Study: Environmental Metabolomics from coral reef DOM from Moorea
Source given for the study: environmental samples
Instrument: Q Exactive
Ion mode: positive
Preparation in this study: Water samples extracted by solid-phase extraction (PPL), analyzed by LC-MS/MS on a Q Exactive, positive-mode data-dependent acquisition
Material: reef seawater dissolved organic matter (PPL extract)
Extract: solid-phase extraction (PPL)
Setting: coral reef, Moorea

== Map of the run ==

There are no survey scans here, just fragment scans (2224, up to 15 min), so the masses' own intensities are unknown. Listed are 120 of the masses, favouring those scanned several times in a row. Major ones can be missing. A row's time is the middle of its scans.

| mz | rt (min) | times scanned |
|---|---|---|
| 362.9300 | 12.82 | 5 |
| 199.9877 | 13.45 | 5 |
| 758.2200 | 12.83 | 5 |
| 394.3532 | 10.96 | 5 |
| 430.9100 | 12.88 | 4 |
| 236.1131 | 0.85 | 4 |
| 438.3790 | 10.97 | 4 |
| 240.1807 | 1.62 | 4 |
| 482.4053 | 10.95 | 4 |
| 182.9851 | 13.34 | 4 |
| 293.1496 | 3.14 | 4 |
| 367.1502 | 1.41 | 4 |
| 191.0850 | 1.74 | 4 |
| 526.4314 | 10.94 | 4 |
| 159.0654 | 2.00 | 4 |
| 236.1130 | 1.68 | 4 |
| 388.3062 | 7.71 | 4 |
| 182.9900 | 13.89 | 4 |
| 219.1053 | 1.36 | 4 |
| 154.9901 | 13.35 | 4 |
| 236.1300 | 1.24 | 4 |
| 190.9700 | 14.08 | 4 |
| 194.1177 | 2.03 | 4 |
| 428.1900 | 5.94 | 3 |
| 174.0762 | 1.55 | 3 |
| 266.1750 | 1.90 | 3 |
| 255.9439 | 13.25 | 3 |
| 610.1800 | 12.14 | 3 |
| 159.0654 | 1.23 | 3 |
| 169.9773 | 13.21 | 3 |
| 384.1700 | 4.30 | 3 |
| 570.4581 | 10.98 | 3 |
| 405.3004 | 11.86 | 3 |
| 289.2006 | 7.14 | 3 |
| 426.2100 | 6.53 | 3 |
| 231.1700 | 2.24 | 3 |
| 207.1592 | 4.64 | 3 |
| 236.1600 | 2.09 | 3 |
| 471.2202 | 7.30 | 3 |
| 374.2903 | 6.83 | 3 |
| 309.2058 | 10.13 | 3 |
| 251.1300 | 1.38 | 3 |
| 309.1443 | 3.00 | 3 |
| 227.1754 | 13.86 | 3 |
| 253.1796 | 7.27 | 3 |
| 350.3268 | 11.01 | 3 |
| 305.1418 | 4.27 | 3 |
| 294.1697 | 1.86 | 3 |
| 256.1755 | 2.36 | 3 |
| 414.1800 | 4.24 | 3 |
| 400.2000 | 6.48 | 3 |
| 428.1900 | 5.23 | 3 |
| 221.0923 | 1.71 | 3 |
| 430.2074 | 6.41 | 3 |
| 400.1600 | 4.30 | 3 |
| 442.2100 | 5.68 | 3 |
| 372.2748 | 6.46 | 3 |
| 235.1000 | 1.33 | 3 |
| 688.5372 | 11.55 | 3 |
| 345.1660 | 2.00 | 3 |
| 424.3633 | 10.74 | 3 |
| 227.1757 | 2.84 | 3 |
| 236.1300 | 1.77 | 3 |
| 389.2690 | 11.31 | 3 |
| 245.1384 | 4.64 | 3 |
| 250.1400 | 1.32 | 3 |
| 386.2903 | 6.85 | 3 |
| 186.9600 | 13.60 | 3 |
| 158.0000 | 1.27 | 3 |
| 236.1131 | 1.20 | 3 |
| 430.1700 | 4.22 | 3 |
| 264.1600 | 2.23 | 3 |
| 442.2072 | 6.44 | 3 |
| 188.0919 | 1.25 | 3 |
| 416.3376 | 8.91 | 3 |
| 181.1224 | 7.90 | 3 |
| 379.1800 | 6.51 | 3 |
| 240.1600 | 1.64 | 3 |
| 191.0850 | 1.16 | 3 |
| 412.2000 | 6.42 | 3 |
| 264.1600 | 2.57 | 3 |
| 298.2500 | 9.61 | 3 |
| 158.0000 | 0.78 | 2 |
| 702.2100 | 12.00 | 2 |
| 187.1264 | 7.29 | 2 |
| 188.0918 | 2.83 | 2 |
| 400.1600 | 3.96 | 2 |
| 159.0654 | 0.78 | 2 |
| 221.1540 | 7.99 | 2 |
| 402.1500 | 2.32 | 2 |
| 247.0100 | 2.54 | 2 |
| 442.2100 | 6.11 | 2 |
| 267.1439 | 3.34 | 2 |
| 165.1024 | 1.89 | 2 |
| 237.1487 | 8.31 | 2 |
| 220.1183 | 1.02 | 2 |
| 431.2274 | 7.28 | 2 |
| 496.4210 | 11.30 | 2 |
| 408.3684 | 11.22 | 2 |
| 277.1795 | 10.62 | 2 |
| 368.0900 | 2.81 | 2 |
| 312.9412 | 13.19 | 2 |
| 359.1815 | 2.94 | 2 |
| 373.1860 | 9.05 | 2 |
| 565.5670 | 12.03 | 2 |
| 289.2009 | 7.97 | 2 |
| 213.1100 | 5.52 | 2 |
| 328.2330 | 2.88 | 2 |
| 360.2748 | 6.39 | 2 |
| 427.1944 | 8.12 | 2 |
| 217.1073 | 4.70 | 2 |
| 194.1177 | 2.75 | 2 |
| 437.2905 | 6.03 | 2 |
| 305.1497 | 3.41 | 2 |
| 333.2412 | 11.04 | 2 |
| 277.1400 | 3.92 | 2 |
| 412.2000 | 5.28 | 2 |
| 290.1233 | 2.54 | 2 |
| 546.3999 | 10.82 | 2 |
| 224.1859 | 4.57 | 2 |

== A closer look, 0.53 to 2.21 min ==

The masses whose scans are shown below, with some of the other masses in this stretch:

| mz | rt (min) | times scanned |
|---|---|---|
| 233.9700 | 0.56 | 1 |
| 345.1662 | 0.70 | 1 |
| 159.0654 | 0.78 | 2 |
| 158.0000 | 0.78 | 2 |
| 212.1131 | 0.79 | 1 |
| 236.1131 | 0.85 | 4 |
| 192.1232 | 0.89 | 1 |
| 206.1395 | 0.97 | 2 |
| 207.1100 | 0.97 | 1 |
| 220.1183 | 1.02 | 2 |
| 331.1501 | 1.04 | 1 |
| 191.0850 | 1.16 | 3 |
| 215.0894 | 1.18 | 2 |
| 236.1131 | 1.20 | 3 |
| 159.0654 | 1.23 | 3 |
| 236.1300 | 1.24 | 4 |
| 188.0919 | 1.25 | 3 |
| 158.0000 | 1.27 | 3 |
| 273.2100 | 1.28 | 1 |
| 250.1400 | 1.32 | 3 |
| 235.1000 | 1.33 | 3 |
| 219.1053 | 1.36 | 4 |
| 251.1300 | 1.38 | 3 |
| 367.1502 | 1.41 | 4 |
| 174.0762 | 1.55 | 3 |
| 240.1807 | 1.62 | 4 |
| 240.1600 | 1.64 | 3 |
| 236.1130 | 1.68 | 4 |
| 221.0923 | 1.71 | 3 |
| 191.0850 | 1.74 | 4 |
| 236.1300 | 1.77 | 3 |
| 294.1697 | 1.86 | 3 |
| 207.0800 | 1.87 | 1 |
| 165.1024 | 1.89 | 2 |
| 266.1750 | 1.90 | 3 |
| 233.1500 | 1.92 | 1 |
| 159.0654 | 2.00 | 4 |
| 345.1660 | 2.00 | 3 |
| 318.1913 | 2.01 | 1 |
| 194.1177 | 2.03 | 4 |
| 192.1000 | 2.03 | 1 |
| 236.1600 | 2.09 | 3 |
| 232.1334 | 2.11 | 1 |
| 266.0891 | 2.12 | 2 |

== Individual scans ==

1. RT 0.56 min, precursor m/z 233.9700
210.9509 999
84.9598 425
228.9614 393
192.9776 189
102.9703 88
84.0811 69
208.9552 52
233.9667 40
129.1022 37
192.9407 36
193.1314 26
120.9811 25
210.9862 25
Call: Reads as inorganic or metal-containing ion. Estimated probability 0.80.

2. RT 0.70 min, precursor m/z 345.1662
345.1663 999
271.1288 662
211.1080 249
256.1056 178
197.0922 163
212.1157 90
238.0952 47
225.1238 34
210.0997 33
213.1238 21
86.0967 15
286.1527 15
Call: Ion C15H25N2O7+, likely [M+H]+ of C15H24N2O7; structure open. Estimated probability 0.88. Likely class: Carboxylic acids and derivatives.
Peak assignments: 345.1663 = C15H25N2O7+ (precursor); 271.1288 = C12H19N2O5+ loss of C3H6O2; 256.1056 = C11H16N2O5+•; 225.1238 = C11H17N2O3+; 212.1157 = C10H16N2O3+•; 211.1080 = C10H15N2O3+; 197.0922 = C9H13N2O3+

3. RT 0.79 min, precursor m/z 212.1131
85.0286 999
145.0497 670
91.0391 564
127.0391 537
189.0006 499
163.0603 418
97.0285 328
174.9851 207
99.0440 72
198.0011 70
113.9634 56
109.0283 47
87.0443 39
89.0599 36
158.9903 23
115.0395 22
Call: Ion C7H18NO6+, likely [M+NH4]+ of C7H14O6; structure open. Estimated probability 0.97. Likely class: Organooxygen compounds.
Structure candidates for C7H14O6 [M+NH4]+, most likely first: Methyl beta-galactoside, COC1OC(CO)C(O)C(O)C1O: 0.50; 1-(5-hydroxy-4-methoxy-1,3-dioxan-2-yl)ethane-1,2-diol, COC1OC(C(O)CO)OCC1O: 0.11; something else: 0.39
Peak assignments: 163.0603 = C6H11O5+; 145.0497 = C6H9O4+; 127.0391 = C6H7O3+; 109.0283 = C6H5O2+; 99.0440 = C5H7O2+; 97.0285 = C5H5O2+; 91.0391 = C3H7O3+; 85.0286 = C4H5O2+

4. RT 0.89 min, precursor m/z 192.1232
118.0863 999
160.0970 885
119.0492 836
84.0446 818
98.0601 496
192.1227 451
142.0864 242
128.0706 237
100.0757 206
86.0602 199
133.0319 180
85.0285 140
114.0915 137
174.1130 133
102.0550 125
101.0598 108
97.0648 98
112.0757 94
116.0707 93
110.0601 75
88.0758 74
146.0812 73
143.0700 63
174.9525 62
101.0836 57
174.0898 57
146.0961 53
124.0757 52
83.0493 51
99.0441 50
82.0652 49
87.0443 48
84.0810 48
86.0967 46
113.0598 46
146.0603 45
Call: Ion formula C8H18NO4+; adduct and structure open. Estimated probability 1.00. Likely class: Organooxygen compounds.
Peak assignments: 192.1227 = C8H18NO4+ (precursor); 174.1130 = C8H16NO3+ loss of H2O; 160.0970 = C7H14NO3+ loss of CH4O; 146.0812 = C6H12NO3+ loss of C2H6O; 143.0700 = C7H11O3+; 142.0864 = C7H12NO2+; 128.0706 = C6H10NO2+; 124.0757 = C7H10NO+; 118.0863 = C5H12NO2+ loss of C3H6O2; 116.0707 = C5H10NO2+ loss of C3H8O2; 114.0915 = C6H12NO+ loss of C2H6O3; 113.0598 = C6H9O2+; 112.0757 = C6H10NO+; 110.0601 = C6H8NO+; 102.0550 = C4H8NO2+ loss of C4H10O2; 101.0598 = C5H9O2+ loss of C3H9NO2; 100.0757 = C5H10NO+ loss of C3H8O3; 99.0441 = C5H7O2+; 98.0601 = C5H8NO+; 97.0648 = C6H9O+; 88.0758 = C4H10NO+; 87.0443 = C4H7O2+; 86.0967 = C5H12N+; 86.0602 = C4H8NO+; 85.0285 = C4H5O2+; 84.0810 = C5H10N+; 84.0446 = C4H6NO+; 83.0493 = C5H7O+; 82.0652 = C5H8N+

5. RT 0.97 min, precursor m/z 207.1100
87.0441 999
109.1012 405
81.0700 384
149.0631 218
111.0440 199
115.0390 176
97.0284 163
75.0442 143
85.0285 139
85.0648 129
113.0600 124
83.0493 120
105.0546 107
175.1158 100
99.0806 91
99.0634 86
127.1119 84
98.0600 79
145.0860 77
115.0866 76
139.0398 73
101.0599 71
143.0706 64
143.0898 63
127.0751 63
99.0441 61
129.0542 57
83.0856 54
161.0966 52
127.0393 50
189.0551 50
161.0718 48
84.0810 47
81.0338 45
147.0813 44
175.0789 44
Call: Low-mass fragments fit 145.0860 C7H13O3+, 127.1119 C8H15O+, 127.0751 C7H11O2+, 115.0866 C5H11N2O+, 113.0600 C6H9O2+, 111.0440 C6H7O2+, 109.1012 C8H13+, 101.0599 C5H9O2+, 99.0806 C6H11O+, 99.0441 C5H7O2+, 98.0600 C5H8NO+, 97.0284 C5H5O2+, 87.0441 C4H7O2+, 85.0648 C5H9O+, 85.0285 C4H5O2+, 83.0856 C6H11+, 83.0493 C5H7O+, 81.0700 C6H9+, 75.0442 C3H7O2+.

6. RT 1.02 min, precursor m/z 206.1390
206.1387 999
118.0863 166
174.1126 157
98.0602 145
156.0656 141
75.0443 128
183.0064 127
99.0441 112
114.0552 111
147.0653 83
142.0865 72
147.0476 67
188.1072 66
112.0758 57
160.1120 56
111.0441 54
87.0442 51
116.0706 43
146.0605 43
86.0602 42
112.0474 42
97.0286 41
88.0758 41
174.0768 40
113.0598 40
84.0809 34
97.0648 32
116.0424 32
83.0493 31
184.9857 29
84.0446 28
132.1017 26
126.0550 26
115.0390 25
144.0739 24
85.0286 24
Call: Ion formula C9H20NO4+; adduct and structure open. Estimated probability 0.98.
Peak assignments: 206.1387 = C9H20NO4+ (precursor); 174.1126 = C8H16NO3+ loss of CH4O; 147.0653 = C6H11O4+ loss of C3H9N; 142.0865 = C7H12NO2+; 132.1017 = C6H14NO2+ loss of C3H6O2; 126.0550 = C6H8NO2+; 118.0863 = C5H12NO2+ loss of C4H8O2; 116.0706 = C5H10NO2+ loss of C4H10O2; 113.0598 = C6H9O2+; 112.0758 = C6H10NO+; 111.0441 = C6H7O2+; 99.0441 = C5H7O2+; 98.0602 = C5H8NO+; 97.0648 = C6H9O+; 97.0286 = C5H5O2+; 88.0758 = C4H10NO+; 87.0442 = C4H7O2+; 86.0602 = C4H8NO+; 85.0286 = C4H5O2+; 84.0809 = C5H10N+; 84.0446 = C4H6NO+; 83.0493 = C5H7O+; 75.0443 = C3H7O2+

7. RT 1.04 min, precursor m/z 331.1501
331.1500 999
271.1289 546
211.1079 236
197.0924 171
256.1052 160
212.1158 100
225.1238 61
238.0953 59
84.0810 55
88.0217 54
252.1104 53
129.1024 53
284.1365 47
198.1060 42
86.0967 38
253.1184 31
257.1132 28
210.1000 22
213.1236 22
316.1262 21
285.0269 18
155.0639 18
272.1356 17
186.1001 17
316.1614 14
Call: Ion C14H23N2O7+, likely [M+H]+ of C14H22N2O7; structure open. Estimated probability 0.97.
Peak assignments: 331.1500 = C14H23N2O7+ (precursor); 271.1289 = C12H19N2O5+ loss of C2H4O2; 257.1132 = C11H17N2O5+ loss of C3H6O2; 256.1052 = C11H16N2O5+•; 253.1184 = C12H17N2O4+ loss of C2H6O3; 238.0953 = C11H14N2O4+•; 225.1238 = C11H17N2O3+; 212.1158 = C10H16N2O3+•; 211.1079 = C10H15N2O3+; 197.0924 = C9H13N2O3+; 129.1024 = C6H13N2O+; 86.0967 = C5H12N+; 84.0810 = C5H10N+

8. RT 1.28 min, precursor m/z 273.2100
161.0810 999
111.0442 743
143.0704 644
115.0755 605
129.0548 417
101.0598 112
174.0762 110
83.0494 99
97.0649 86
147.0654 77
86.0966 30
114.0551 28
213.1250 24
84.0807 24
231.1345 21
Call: No annotation.

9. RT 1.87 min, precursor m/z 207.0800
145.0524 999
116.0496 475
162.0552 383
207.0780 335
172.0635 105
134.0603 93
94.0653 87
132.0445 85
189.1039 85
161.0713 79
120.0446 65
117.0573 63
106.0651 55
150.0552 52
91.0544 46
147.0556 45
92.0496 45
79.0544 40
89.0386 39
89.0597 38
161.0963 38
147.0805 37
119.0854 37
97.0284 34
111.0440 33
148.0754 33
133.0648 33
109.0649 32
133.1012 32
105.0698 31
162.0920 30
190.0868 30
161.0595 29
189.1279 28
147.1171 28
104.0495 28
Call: Not annotated.

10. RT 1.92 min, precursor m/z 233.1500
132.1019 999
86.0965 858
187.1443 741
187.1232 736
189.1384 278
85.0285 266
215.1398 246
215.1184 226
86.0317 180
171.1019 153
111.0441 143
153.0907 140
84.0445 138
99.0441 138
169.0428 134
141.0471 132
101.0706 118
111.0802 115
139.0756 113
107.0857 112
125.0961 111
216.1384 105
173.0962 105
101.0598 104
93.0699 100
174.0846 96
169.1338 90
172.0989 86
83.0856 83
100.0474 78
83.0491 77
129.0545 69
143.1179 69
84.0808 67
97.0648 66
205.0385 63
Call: Ion C10H21N2O4+, likely [M+H]+ of C10H20N2O4; structure open. Estimated probability 0.97. Likely class: Carboxylic acids and derivatives.
Structure candidates for C10H20N2O4 [M+H]+, most likely first: Threonylleucine, CC(C)CC(NC(=O)C(N)C(C)O)C(=O)O: 0.16; Thr-Ile, CCC(C)C(NC(=O)C(N)C(C)O)C(=O)O: 0.05; something else: 0.79
Peak assignments: 215.1398 = C10H19N2O3+ loss of H2O; 187.1443 = C9H19N2O2+ loss of CH2O2; 171.1019 = C9H15O3+ loss of CH6N2O; 169.1338 = C9H17N2O+ loss of CH2O2 + H2O; 153.0907 = C9H13O2+; 143.1179 = C7H15N2O+ loss of C3H6O3; 139.0756 = C8H11O2+; 132.1019 = C6H14NO2+; 129.0545 = C6H9O3+; 125.0961 = C8H13O+; 111.0802 = C7H11O+; 111.0441 = C6H7O2+; 107.0857 = C8H11+; 101.0706 = C4H9N2O+; 101.0598 = C5H9O2+; 99.0441 = C5H7O2+; 97.0648 = C6H9O+; 93.0699 = C7H9+; 86.0965 = C5H12N+; 85.0285 = C4H5O2+; 84.0808 = C5H10N+; 84.0445 = C4H6NO+; 83.0856 = C6H11+; 83.0491 = C5H7O+

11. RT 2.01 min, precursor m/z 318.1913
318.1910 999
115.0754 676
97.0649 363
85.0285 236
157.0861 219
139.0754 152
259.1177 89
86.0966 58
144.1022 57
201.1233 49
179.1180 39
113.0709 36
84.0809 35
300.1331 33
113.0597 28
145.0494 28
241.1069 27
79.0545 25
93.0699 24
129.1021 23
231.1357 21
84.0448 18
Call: Ion formula C15H28NO6+; adduct and structure open. Estimated probability 0.99.
Peak assignments: 318.1910 = C15H28NO6+ (precursor); 259.1177 = C12H19O6+ loss of C3H9N; 157.0861 = C8H13O3+; 145.0494 = C6H9O4+; 144.1022 = C7H14NO2+; 139.0754 = C8H11O2+; 115.0754 = C6H11O2+; 113.0597 = C6H9O2+; 97.0649 = C6H9O+; 86.0966 = C5H12N+; 85.0285 = C4H5O2+; 84.0809 = C5H10N+

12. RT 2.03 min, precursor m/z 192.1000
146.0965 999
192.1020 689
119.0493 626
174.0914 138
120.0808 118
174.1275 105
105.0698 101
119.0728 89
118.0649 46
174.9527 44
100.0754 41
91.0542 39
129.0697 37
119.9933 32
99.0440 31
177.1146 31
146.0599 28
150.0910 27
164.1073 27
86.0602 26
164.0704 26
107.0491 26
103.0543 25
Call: Ion formula C11H14NO2+; adduct and structure open. Estimated probability 0.92.
Peak assignments: 192.1020 = C11H14NO2+ (precursor); 174.0914 = C11H12NO+ loss of H2O; 146.0965 = C10H12N+ loss of CH2O2; 120.0808 = C8H10N+ loss of C3H4O2; 119.0493 = C8H7O+ loss of C3H7NO; 118.0649 = C8H8N+ loss of C3H6O2; 105.0698 = C8H9+ loss of C3H5NO2; 100.0754 = C5H10NO+ loss of C6H4O

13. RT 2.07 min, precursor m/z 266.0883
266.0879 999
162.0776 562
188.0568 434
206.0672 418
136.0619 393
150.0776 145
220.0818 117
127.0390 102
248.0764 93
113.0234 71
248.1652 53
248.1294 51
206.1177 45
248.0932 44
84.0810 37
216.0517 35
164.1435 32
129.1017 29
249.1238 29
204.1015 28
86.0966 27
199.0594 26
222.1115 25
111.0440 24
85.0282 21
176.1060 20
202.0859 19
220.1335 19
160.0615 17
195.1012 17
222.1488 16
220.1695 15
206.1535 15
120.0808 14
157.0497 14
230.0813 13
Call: Ion C10H12N5O4+, likely [M+H]+ of C10H11N5O4; structure open. Estimated probability 0.90. Likely class: Carboxylic acids and derivatives.
Peak assignments: 266.0879 = C10H12N5O4+ (precursor); 216.0517 = C9H6N5O2+; 206.0672 = C8H8N5O2+ loss of C2H4O2; 188.0568 = C8H6N5O+ loss of C2H6O3; 162.0776 = C7H8N5+; 150.0776 = C6H8N5+; 136.0619 = C5H6N5+; 127.0390 = C6H7O3+; 113.0234 = C5H5O3+; 111.0440 = C6H7O2+

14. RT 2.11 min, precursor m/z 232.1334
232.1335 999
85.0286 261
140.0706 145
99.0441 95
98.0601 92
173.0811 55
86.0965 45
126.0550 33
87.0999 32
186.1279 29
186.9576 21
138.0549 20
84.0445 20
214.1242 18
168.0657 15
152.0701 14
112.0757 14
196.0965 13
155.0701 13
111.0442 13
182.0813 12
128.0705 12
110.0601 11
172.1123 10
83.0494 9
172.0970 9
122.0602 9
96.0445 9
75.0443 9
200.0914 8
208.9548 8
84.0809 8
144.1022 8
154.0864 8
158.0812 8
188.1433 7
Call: Ion formula C14H18NO2+; adduct and structure open. Estimated probability 0.97.
Peak assignments: 232.1335 = C14H18NO2+ (precursor); 186.1279 = C13H16N+ loss of CH2O2; 152.0701 = C8H10NO2+ loss of C6H8; 140.0706 = C7H10NO2+ loss of C7H8; 138.0549 = C7H8NO2+ loss of C7H10; 128.0705 = C6H10NO2+; 126.0550 = C6H8NO2+; 112.0757 = C6H10NO+; 111.0442 = C6H7O2+; 110.0601 = C6H8NO+; 99.0441 = C5H7O2+; 98.0601 = C5H8NO+; 86.0965 = C5H12N+; 85.0286 = C4H5O2+; 84.0445 = C4H6NO+

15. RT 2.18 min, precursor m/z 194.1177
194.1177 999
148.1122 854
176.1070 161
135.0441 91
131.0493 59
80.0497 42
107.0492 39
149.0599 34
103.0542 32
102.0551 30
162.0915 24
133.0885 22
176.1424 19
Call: Level 3: related to the [M+H]+ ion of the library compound, CCNC(Cc1ccc(O)c(O)c1)C(=O)O, with -O2 (-31.9898 Da). Formula C11H15NO2, [M+H]+. Likely change: two oxygens fewer. Treat the relationship as a lead only.
Peak assignments: 194.1177 = C11H16NO2+ (precursor); 176.1070 = C11H14NO+ loss of H2O; 149.0599 = C9H9O2+ loss of C2H7N; 148.1122 = C10H14N+ loss of CH2O2; 135.0441 = C8H7O2+ loss of C3H9N; 131.0493 = C9H7O+; 107.0492 = C7H7O+ loss of C4H9NO; 103.0542 = C8H7+ loss of C3H9NO2; 102.0551 = C4H8NO2+ loss of C7H8

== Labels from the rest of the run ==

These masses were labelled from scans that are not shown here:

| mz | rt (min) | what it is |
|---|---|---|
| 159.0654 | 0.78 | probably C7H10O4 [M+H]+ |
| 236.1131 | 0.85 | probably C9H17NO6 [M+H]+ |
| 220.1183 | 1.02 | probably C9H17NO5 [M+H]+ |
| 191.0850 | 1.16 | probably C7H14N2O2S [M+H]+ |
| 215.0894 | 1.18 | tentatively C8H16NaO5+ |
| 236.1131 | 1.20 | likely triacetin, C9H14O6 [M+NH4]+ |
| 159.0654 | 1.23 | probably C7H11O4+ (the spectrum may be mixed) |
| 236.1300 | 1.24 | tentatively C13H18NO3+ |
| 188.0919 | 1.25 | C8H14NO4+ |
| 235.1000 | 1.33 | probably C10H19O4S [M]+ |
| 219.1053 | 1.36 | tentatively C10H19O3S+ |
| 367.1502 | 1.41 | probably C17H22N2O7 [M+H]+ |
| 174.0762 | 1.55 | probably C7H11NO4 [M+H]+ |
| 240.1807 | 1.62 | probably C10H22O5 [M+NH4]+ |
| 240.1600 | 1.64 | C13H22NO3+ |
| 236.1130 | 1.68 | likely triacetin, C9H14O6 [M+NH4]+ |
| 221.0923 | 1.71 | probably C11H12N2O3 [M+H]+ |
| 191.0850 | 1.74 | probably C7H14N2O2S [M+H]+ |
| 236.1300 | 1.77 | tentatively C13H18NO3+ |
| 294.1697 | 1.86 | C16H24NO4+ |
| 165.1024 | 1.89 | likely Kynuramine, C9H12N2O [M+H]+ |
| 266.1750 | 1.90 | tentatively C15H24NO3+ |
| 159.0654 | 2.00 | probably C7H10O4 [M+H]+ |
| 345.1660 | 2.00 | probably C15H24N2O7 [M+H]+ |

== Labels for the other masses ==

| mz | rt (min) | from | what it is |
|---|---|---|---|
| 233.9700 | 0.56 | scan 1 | probably an inorganic or metal-containing ion |
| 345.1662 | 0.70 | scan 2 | probably C15H24N2O7 [M+H]+ |
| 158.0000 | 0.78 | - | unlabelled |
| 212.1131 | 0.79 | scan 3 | probably C7H14O6 [M+NH4]+ |
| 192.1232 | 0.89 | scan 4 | C8H18NO4+ |
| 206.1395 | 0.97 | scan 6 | C9H20NO4+ |
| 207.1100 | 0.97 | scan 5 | unlabelled |
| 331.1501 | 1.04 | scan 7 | probably C14H22N2O7 [M+H]+ |
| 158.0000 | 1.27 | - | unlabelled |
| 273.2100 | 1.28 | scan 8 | unlabelled |
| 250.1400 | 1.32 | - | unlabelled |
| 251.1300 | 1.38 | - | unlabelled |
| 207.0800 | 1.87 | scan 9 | unlabelled |
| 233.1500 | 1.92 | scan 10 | probably C10H20N2O4 [M+H]+ |
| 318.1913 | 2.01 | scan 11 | C15H28NO6+ |
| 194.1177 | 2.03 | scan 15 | probably C11H15NO2 [M+H]+ |
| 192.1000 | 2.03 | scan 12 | C11H14NO2+ |
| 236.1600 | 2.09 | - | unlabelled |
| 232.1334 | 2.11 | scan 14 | C14H18NO2+ |
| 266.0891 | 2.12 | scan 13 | probably C10H11N5O4 [M+H]+ |